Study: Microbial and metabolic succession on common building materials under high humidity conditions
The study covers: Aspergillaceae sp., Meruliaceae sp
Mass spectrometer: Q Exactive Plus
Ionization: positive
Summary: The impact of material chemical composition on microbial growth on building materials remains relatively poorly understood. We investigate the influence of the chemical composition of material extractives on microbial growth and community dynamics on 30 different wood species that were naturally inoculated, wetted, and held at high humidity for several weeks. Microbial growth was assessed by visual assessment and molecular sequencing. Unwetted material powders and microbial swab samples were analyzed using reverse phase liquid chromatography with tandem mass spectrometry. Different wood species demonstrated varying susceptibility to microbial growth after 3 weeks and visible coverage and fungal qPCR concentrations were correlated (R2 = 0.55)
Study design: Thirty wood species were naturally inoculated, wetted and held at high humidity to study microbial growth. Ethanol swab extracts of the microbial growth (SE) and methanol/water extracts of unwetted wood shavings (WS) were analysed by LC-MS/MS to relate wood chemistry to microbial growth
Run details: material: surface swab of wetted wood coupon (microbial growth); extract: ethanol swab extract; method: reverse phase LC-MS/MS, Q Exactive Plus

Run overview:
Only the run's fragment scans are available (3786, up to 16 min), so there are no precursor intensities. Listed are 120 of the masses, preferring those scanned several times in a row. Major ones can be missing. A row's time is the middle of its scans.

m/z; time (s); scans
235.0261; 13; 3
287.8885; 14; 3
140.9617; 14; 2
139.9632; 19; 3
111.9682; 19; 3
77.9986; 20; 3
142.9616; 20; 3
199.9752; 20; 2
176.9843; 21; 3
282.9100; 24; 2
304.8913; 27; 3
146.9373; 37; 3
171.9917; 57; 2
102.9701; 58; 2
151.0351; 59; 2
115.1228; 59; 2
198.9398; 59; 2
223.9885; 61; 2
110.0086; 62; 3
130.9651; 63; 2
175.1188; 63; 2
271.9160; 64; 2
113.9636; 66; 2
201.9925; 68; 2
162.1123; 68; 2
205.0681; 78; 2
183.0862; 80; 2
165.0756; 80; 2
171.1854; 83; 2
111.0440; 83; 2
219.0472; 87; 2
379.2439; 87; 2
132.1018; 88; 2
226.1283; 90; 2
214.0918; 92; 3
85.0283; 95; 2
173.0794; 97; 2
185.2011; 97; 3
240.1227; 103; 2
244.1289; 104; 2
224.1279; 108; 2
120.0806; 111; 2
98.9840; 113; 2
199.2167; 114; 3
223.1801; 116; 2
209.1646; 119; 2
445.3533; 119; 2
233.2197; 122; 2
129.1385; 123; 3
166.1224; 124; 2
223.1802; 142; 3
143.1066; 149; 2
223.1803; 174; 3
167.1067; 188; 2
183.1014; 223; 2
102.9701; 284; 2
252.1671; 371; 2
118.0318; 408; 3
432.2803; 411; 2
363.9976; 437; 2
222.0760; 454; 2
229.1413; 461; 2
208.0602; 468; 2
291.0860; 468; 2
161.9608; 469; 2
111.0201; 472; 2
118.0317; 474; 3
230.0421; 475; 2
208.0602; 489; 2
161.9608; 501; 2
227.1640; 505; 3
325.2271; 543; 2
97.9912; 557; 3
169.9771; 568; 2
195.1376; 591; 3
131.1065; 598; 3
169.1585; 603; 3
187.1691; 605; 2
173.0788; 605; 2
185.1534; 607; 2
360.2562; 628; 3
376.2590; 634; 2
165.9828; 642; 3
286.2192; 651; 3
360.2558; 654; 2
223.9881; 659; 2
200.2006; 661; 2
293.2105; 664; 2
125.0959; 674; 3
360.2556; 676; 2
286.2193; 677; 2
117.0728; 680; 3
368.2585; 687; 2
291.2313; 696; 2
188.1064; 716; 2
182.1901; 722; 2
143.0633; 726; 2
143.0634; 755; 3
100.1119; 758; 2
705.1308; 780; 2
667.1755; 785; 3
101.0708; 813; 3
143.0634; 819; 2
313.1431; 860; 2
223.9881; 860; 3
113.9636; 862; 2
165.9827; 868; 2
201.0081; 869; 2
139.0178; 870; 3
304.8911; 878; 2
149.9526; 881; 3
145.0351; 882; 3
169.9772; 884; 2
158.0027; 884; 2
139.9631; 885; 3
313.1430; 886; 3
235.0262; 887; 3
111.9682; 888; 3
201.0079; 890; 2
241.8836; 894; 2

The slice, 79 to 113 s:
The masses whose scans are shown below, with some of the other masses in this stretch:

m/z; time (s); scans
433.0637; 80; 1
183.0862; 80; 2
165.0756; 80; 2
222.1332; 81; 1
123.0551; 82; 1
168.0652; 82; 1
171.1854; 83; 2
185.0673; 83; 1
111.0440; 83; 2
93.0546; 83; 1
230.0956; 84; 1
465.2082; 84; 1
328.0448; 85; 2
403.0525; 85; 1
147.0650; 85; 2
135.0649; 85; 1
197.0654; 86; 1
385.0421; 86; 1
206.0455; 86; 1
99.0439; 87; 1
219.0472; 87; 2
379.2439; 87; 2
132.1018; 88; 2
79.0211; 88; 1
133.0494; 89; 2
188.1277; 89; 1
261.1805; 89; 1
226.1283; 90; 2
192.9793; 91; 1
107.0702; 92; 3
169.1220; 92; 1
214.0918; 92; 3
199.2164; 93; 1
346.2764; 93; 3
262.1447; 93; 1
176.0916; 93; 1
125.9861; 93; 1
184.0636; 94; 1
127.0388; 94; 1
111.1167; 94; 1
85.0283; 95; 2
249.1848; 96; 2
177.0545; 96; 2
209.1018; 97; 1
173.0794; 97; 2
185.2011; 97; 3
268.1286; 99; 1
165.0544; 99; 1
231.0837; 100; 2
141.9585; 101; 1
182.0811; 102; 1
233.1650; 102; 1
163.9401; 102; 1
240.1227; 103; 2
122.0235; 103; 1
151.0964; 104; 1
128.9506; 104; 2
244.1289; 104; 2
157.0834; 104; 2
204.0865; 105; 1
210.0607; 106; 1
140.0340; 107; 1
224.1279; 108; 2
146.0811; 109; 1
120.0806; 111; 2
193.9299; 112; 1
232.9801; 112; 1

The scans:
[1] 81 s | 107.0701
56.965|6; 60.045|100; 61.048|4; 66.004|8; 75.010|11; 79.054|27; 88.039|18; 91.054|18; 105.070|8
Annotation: C4H11O3+; most likely C4H10O3 as [M+H]+. No structure assigned. Some main peaks are unassigned, so the spectrum may be mixed.

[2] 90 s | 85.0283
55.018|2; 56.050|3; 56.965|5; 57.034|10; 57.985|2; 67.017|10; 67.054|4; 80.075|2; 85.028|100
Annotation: Composition C4H5O2+; not identified further. A better scan would help confirm this.

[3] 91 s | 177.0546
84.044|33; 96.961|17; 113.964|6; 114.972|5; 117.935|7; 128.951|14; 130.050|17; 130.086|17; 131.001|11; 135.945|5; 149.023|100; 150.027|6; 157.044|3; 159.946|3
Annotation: Tentatively Monoethyl phthalate, CCOC(=O)c1ccccc1C(=O)O (C10H10O4, [M+H-H2O]+). Some main peaks are unassigned, so the spectrum may be mixed.

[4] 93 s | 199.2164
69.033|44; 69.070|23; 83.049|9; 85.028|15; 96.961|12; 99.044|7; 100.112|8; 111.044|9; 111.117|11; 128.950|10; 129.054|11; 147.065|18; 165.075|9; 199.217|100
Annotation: Best ion formula, uncertain: C12H27N2+.

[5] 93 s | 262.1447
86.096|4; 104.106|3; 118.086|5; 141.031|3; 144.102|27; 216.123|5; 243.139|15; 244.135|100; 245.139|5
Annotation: Mass differences fit H2O to 244.135. Low-mass fragments fit 144.102 C7H14NO2+.

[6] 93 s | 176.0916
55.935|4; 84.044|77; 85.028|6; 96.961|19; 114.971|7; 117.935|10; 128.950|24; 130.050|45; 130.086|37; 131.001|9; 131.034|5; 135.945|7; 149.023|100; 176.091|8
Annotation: Composition C7H14NO4+; not identified further. Estimated probability 1.00. Likely class: Carboxylic acids and derivatives.
Annotated peaks:
  84.044 C4H6NO+ loss of C3H8O3
  85.028 C4H5O2+ loss of C3H9NO2
  130.050 C5H8NO3+ loss of C2H6O
  130.086 C6H12NO2+ loss of CH2O2
  131.034 C5H7O4+ loss of C2H7N
  176.091 precursor

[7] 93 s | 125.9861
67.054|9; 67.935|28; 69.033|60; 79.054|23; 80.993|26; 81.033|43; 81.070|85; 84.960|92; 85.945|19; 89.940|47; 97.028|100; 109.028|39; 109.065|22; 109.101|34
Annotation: Unknown.

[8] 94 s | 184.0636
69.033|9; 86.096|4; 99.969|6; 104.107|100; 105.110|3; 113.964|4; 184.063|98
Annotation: Tentatively choline sulfate, C[N+](C)(C)CCOS(=O)(=O)[O-] (C5H13NO4S, [M+H]+). Estimated probability 0.68.
Chance of each structure for C5H13NO4S [M+H]+:
  0.68 choline sulfate, C[N+](C)(C)CCOS(=O)(=O)[O-]
  0.32 none of these
Annotated peaks:
  69.033 C4H5O+
  104.107 C5H14NO+ loss of SO3
  184.063 precursor

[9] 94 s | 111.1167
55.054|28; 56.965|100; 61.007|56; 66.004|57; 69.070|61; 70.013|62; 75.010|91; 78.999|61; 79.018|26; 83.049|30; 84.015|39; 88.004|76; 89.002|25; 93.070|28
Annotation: Composition C8H15+; not identified further. A better scan would help confirm this. Some main peaks are unassigned, so the spectrum may be mixed.

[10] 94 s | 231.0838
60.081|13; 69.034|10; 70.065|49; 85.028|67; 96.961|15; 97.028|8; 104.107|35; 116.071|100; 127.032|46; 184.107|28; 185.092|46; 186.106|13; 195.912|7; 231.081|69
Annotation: Low-mass fragments fit 70.065 C4H8N+, 69.034 C4H5O+, 60.081 C3H10N+. Commonly read as 70.065 (proline immonium), though other structures fit.

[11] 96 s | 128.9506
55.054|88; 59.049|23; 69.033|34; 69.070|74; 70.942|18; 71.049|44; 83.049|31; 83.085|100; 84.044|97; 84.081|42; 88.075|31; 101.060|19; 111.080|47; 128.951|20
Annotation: Unknown.

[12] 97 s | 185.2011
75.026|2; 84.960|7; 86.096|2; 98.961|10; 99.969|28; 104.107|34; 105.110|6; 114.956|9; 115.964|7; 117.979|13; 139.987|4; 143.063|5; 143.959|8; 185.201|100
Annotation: Low-mass fragments fit 86.096 C5H12N+.

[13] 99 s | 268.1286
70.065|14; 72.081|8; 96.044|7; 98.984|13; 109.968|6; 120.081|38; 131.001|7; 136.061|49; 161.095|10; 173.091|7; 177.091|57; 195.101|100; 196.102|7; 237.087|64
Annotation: Formula candidates: C12H18N3O4+, score 0.82. Top candidate: [M+H]+ of C12H17N3O4. Under C12H18N3O4+: assigned product ions: 237.087 C11H13N2O4+, 195.101 C11H15O3+, 177.091 C11H13O2+, 173.091 C7H13N2O3+, 161.095 C11H13O+, 120.081 C8H10N+, 96.044 C5H6NO+, 72.081 C4H10N+, 70.065 C4H8N+. Mass differences fit CH5N to 237.087.

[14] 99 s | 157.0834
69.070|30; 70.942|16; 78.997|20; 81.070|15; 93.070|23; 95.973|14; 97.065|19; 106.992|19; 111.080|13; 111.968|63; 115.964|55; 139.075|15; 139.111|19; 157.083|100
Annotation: Best ion formula, uncertain: C6H14NaO3+. A better scan would help confirm this. Some main peaks are unassigned, so the spectrum may be mixed.

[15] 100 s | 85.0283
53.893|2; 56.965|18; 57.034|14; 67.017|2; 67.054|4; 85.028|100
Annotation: Composition C4H5O2+; not identified further. A better scan would help confirm this.

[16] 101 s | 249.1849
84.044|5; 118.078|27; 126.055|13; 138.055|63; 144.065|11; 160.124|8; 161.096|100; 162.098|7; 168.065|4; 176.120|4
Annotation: C16H25O2+; most likely C16H24O2 as [M+H]+. No structure assigned. A better scan would help confirm this. Estimated probability 0.88.
Annotated peaks:
  118.078 C9H10+•
  161.096 C11H13O+ loss of C5H12O

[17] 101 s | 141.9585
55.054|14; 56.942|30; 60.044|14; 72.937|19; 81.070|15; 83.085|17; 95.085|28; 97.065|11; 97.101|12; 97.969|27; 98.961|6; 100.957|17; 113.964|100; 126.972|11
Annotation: Likely iron adduct ion: FeC3H4NO2+. Estimated probability 0.97.

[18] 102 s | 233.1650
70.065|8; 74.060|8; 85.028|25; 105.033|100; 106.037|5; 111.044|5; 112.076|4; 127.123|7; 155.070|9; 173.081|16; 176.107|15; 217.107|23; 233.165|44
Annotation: C14H21N2O+; most likely C14H20N2O as [M+H]+. No structure assigned. Estimated probability 0.99. Likely class: Benzene and substituted derivatives.
Annotated peaks:
  70.065 C4H8N+ loss of C10H13NO
  74.060 C3H8NO+ loss of C11H13N
  105.033 C7H5O+ loss of C7H16N2
  127.123 C7H15N2+ loss of C7H6O
  176.107 C11H14NO+ loss of C3H7N
  233.165 precursor

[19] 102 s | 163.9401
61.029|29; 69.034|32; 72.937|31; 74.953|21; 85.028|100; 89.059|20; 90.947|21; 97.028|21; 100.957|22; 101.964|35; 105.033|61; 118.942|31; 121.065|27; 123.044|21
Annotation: Reads as inorganic or metal-containing ion. Estimated probability 0.80.

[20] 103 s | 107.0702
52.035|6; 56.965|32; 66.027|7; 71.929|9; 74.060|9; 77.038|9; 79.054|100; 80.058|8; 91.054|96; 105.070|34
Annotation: Composition C4H11O3+; not identified further. Some main peaks are unassigned, so the spectrum may be mixed.

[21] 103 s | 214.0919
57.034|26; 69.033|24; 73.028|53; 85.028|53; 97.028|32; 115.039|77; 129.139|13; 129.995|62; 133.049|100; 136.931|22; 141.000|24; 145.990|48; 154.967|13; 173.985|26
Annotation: [M+NH4]+ of C6H12O7; a weak lead is Gluconic acid, O=C(O)C(O)C(O)C(O)C(O)CO or something close to it. Estimated probability 0.56.
Chance of each structure for C6H12O7 [M+NH4]+:
  0.26 Gluconic acid, O=C(O)C(O)C(O)C(O)C(O)CO
  0.74 none of these
Annotated peaks:
  57.034 C3H5O+
  69.033 C4H5O+
  73.028 C3H5O2+
  85.028 C4H5O2+
  97.028 C5H5O2+
  115.039 C5H7O3+
  133.049 C5H9O4+

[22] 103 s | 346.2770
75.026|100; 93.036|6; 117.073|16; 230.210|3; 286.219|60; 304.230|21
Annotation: Formula candidates: C19H40NO2S+, score 0.27. Mass differences fit C3H6 to 304.230.

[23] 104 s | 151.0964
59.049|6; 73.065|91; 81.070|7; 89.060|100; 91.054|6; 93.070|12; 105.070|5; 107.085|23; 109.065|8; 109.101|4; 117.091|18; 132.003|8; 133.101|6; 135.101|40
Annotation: C6H15O4+; most likely C6H14O4 as [M+H]+. No structure assigned. Estimated probability 0.97. Likely class: Organooxygen compounds.
Chance of each structure for C6H14O4 [M+H]+:
  0.37 Triethylene glycol, OCCOCCOCCO
  0.13 1-ethoxy-2-(2-hydroperoxyethoxy)ethane, CCOCCOCCOO
  0.50 none of these
Annotated peaks:
  59.049 C3H7O+ loss of C3H8O3
  73.065 C4H9O+ loss of C2H6O3
  89.060 C4H9O2+ loss of C2H6O2

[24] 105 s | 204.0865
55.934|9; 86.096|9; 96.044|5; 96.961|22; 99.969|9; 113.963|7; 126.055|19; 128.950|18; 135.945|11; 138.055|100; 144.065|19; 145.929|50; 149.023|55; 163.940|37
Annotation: Composition C8H14NO5+; not identified further. Some main peaks are unassigned, so the spectrum may be mixed.

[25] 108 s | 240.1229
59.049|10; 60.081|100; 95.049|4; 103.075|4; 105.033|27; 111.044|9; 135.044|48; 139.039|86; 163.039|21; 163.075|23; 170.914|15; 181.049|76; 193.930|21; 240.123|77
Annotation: Composition C12H18NO4+; not identified further. Estimated probability 1.00. Likely class: Carboxylic acids and derivatives.
Chance of each structure for C12H17NO4 [M]+:
  0.40 3-(3,4-dihydroxyphenyl)-2-(trimethylazaniumyl)propanoate, C[N+](C)(C)C(Cc1ccc(O)c(O)c1)C(=O)[O-]
  0.60 none of these
Annotated peaks:
  59.049 C3H7O+ loss of C9H11NO3
  60.081 C3H10N+ loss of C9H8O4
  95.049 C6H7O+ loss of C6H11NO3
  103.075 C5H11O2+ loss of C7H7NO2
  105.033 C7H5O+ loss of C5H13NO3
  111.044 C6H7O2+ loss of C6H11NO2
  135.044 C8H7O2+ loss of C4H11NO2
  139.039 C7H7O3+ loss of C5H11NO
  163.039 C9H7O3+
  163.075 C10H11O2+ loss of C2H7NO2
  181.049 C9H9O4+ loss of C3H9N
  240.123 precursor

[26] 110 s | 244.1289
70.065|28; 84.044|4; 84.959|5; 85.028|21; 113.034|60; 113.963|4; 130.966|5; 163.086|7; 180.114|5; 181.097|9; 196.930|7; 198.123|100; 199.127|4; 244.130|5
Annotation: C10H18N3O4+; most likely C10H17N3O4 as [M+H]+. No structure assigned. Estimated probability 0.72.
Chance of each structure for C10H17N3O4 [M+H]+:
  0.07 Pro-Gln, NC(=O)CCC(NC(=O)C1CCCN1)C(=O)O
  0.04 NC(CCCNC(=O)C1CCC(=O)N1)C(=O)O (in silico)
  0.89 none of these
Annotated peaks:
  70.065 C4H8N+ loss of C6H10N2O4
  85.028 C4H5O2+ loss of C6H13N3O2
  113.034 C4H5N2O2+ loss of C6H13NO2
  163.086 C9H11N2O+
  181.097 C9H13N2O2+ loss of CH5NO2
  198.123 C9H16N3O2+ loss of CH2O2
  244.130 precursor

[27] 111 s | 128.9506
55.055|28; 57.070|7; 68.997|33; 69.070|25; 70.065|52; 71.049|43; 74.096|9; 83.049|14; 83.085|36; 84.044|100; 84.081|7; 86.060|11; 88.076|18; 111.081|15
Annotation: No confident match or formula.

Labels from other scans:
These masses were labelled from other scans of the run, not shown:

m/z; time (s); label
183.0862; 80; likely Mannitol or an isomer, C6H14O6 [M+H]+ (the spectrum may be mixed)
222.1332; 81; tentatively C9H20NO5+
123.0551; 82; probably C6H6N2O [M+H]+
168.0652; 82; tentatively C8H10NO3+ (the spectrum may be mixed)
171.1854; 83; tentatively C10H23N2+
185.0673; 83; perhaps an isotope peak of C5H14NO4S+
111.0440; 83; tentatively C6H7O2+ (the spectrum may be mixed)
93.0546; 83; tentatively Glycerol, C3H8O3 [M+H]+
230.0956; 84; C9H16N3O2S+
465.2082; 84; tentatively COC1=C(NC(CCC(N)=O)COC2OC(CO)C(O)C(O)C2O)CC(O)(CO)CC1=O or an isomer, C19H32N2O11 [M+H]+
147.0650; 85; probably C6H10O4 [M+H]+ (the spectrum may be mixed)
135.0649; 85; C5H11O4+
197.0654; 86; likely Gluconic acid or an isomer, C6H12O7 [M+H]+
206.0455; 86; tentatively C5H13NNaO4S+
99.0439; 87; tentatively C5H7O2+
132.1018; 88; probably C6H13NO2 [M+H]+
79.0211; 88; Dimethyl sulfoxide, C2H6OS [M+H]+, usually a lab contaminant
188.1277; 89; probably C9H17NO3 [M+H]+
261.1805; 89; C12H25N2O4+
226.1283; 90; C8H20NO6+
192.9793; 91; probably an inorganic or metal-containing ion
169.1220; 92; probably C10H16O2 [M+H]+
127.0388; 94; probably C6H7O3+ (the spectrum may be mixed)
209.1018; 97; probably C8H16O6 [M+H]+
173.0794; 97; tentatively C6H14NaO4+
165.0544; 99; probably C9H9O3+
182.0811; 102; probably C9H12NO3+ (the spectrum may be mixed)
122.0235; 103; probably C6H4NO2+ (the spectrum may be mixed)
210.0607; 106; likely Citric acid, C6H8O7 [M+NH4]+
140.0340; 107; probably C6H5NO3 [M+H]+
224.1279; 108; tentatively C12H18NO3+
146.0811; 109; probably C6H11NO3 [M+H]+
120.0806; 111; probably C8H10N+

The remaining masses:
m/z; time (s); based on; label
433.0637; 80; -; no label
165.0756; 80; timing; probably [M+H-H2O]+ of the molecule that gives 183.0862 (likely Mannitol or an isomer)
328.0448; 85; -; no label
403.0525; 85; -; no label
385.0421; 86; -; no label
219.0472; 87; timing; probably [M+Na]+ of the molecule that gives 197.0654 (likely Gluconic acid or an isomer)
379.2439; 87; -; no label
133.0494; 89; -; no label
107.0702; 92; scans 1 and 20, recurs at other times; probably C4H10O3 [M+H]+ (the spectrum may be mixed) (perhaps background, or a peak's tail)
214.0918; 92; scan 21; tentatively Gluconic acid or an isomer, C6H12O7 [M+NH4]+
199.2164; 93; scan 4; tentatively C12H27N2+
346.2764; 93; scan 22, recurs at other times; no label (perhaps background, or a peak's tail)
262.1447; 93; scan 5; no label
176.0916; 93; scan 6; C7H14NO4+
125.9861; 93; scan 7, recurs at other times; no label (perhaps background, or a peak's tail)
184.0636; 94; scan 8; tentatively choline sulfate, C5H13NO4S [M+H]+
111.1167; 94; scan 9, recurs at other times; probably C8H15+ (the spectrum may be mixed) (perhaps background, or a peak's tail)
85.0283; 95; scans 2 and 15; probably C4H5O2+
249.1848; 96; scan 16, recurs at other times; probably C16H24O2 [M+H]+ (perhaps background, or a peak's tail)
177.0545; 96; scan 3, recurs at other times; tentatively Monoethyl phthalate, C10H10O4 [M+H-H2O]+ (the spectrum may be mixed), usually a lab contaminant (perhaps background, or a peak's tail)
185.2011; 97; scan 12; no label
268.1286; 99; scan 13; no label
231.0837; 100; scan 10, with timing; probably [M+Na]+ of the molecule that gives 209.1018 (C8H16O6)
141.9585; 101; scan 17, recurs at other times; probably an iron adduct ion (perhaps background, or a peak's tail)
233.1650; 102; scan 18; probably C14H20N2O [M+H]+
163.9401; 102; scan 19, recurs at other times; probably an inorganic or metal-containing ion (perhaps background, or a peak's tail)
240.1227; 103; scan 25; C12H18NO4+
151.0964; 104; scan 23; probably C6H14O4 [M+H]+
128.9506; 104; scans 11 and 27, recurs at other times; no label (perhaps background, or a peak's tail)
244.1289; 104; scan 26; probably C10H17N3O4 [M+H]+
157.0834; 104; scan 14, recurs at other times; tentatively C6H14NaO3+ (the spectrum may be mixed) (perhaps background, or a peak's tail)
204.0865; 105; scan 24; probably C8H14NO5+ (the spectrum may be mixed)
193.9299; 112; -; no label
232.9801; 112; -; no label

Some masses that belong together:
- At 80 s, 2 masses probably come from one molecule, likely Mannitol or an isomer (C6H14O6): 183.0862 [M+H]+ and 165.0756 [M+H-H2O]+.
- At 86 s, 2 masses probably come from one molecule, likely Gluconic acid or an isomer (C6H12O7): 197.0654 [M+H]+ and 219.0472 [M+Na]+.
- At 97 s, 2 masses probably come from one molecule, C8H16O6: 209.1018 [M+H]+ and 231.0837 [M+Na]+.